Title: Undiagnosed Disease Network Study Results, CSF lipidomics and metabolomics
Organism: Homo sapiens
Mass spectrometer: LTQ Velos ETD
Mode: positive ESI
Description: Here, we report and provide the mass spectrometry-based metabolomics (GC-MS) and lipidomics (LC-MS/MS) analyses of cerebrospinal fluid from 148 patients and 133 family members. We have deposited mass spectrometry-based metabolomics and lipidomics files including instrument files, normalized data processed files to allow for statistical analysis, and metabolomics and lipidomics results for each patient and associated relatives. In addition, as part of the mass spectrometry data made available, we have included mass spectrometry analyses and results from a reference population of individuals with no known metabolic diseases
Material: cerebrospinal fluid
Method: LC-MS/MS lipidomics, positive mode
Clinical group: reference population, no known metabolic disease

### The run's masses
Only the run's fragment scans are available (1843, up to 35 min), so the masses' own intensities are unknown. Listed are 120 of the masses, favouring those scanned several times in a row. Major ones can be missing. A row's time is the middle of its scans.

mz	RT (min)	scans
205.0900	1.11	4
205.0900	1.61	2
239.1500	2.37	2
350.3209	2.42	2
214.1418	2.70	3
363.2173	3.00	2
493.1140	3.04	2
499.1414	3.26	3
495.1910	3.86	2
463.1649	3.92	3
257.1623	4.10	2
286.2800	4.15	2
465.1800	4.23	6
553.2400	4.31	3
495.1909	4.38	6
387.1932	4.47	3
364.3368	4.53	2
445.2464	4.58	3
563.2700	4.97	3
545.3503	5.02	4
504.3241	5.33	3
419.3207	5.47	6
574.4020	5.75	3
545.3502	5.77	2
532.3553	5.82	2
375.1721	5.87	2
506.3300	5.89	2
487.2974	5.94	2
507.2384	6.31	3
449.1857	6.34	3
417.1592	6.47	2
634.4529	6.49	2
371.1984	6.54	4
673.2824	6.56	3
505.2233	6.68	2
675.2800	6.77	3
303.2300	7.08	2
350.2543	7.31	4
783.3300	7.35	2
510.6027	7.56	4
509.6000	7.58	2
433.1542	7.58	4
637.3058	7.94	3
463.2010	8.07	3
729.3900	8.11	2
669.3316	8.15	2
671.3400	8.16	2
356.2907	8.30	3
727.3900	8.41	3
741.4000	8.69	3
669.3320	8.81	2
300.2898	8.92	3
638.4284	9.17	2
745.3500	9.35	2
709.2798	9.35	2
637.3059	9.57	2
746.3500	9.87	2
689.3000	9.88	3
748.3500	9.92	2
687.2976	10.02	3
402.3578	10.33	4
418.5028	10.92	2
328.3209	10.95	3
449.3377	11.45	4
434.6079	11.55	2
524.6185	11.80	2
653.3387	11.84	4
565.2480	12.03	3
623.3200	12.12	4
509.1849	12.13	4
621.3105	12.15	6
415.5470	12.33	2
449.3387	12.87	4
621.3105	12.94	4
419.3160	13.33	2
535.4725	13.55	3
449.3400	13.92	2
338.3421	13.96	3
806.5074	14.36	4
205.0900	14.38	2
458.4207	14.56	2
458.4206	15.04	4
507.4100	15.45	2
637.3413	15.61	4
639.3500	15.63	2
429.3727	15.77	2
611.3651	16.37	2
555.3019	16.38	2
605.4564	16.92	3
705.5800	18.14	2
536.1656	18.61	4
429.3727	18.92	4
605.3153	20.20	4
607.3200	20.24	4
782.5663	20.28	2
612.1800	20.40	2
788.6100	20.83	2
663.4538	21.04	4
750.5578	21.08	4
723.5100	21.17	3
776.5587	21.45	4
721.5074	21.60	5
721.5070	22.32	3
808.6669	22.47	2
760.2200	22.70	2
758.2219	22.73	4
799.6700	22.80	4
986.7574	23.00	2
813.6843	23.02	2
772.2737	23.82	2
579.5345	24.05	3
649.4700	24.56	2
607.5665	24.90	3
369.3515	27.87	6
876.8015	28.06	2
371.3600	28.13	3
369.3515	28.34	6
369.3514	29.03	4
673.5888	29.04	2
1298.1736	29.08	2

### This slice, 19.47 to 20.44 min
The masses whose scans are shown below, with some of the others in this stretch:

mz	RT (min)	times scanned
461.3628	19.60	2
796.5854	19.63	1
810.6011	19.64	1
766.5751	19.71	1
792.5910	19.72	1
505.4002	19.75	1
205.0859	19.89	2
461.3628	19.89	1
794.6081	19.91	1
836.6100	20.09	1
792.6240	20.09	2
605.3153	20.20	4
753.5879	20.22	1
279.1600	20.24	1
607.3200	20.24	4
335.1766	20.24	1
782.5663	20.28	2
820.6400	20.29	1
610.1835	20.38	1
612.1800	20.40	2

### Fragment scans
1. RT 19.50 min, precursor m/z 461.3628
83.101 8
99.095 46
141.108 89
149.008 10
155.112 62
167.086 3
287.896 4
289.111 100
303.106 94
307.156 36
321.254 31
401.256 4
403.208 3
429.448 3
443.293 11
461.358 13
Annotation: The ion is C29H49O4+. This scan alone may not settle the call. Much of the strong signal is not assigned to this ion.

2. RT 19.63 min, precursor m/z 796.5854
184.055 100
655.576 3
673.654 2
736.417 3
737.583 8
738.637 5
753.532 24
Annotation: The ion is C45H83NO8P+. This scan alone may not settle the call. Much of the strong signal is not assigned to this ion.

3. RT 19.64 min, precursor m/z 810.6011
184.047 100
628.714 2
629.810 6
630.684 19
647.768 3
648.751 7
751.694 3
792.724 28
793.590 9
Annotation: Ion formula probably C46H85NO8P+.

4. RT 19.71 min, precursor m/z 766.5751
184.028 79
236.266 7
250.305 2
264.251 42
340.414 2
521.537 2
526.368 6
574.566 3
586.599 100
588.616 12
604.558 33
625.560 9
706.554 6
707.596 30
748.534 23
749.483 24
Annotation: The ion is C44H81NO7P+. This scan alone may not settle the call.

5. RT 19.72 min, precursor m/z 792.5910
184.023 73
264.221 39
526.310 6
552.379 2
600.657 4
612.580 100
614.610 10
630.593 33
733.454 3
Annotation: Tentatively the lipid PC 38:4 (C46H84NO8P, [M+H-H2O]+). This scan alone may not settle the call. Estimated probability 0.67.

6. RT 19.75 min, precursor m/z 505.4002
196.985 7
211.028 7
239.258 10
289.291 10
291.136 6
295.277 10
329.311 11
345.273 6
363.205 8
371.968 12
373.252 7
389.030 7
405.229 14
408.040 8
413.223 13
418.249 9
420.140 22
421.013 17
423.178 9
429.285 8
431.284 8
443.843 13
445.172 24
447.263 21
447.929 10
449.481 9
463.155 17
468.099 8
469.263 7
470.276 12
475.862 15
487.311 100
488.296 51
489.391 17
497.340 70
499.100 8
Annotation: Ion formula probably C30H53N2O4+. This scan alone may not settle the call. Much of the strong signal is not assigned to this ion.

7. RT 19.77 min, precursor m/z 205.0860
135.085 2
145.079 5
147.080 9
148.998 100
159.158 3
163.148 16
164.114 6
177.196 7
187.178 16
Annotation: Ion formula probably C12H13O3+. This scan alone may not settle the call. Much of the strong signal is not assigned to this ion.

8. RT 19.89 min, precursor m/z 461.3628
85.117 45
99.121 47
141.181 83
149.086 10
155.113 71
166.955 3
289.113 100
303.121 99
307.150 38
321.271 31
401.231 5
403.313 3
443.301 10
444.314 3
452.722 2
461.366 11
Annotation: The ion is C29H49O4+. This scan alone may not settle the call. Much of the strong signal is not assigned to this ion.

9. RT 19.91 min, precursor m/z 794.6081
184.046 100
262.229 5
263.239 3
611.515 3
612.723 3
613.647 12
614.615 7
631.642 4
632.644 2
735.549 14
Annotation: The ion is C46H85NO7P+. This scan alone may not settle the call.

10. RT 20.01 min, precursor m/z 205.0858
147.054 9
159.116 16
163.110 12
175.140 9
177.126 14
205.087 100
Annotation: Ion formula probably C12H13O3+. This scan alone may not settle the call.

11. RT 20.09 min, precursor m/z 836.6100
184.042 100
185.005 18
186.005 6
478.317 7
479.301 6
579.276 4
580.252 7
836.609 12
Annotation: Ion formula probably C48H85NO8P+. The selected precursor is its M+2 isotope peak.

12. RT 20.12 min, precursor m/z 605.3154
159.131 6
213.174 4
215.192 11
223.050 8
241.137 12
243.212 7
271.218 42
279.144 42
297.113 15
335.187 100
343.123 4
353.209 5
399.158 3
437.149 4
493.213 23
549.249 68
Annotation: The ion is C33H51O6P2+. Estimated probability 0.97. Likely class: Benzene and substituted derivatives. This scan alone may not settle the call.
Annotated peaks:
- 549.249 C29H43O6P2+ (C4H8 lost)
- 243.212 C18H27+
- 223.050 C4H17O6P2+

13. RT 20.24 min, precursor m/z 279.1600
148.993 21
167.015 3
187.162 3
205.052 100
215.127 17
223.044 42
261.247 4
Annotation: The ion is C16H23O4+. This scan alone may not settle the call. Much of the strong signal is not assigned to this ion.

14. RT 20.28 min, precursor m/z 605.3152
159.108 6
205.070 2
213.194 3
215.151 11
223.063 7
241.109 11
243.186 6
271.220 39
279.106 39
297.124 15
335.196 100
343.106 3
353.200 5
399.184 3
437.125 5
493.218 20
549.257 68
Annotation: The ion is C33H51O6P2+. This scan alone may not settle the call.

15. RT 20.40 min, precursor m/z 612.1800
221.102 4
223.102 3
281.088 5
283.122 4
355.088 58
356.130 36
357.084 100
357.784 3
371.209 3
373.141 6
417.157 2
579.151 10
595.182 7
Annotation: Likely siloxane background ion. This scan alone may not settle the call. Estimated probability 0.93.

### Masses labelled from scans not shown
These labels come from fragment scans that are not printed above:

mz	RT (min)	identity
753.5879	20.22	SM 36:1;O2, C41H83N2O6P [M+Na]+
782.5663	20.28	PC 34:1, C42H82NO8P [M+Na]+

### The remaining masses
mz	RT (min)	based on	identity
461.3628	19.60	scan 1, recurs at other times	probably C29H49O4+ (the spectrum may be mixed) (perhaps background, or a peak's tail)
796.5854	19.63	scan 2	probably C45H83NO8P+ (the spectrum may be mixed)
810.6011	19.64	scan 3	tentatively C46H85NO8P+
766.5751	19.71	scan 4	probably C44H81NO7P+
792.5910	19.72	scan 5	tentatively PC 38:4, C46H84NO8P [M+H-H2O]+
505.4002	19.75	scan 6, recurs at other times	tentatively C30H53N2O4+ (the spectrum may be mixed) (perhaps background, or a peak's tail)
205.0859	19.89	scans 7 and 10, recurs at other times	tentatively C12H13O3+ (the spectrum may be mixed) (perhaps background, or a peak's tail)
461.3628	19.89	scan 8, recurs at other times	probably C29H49O4+ (the spectrum may be mixed) (perhaps background, or a peak's tail)
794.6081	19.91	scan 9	probably C46H85NO7P+
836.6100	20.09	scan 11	perhaps an isotope peak of C48H85NO8P+
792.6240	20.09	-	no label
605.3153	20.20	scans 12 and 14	probably C33H51O6P2+
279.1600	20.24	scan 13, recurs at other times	probably C16H23O4+ (the spectrum may be mixed) (perhaps background, or a peak's tail)
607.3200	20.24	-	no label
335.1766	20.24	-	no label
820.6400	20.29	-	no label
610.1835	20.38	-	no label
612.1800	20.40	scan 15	probably a siloxane background ion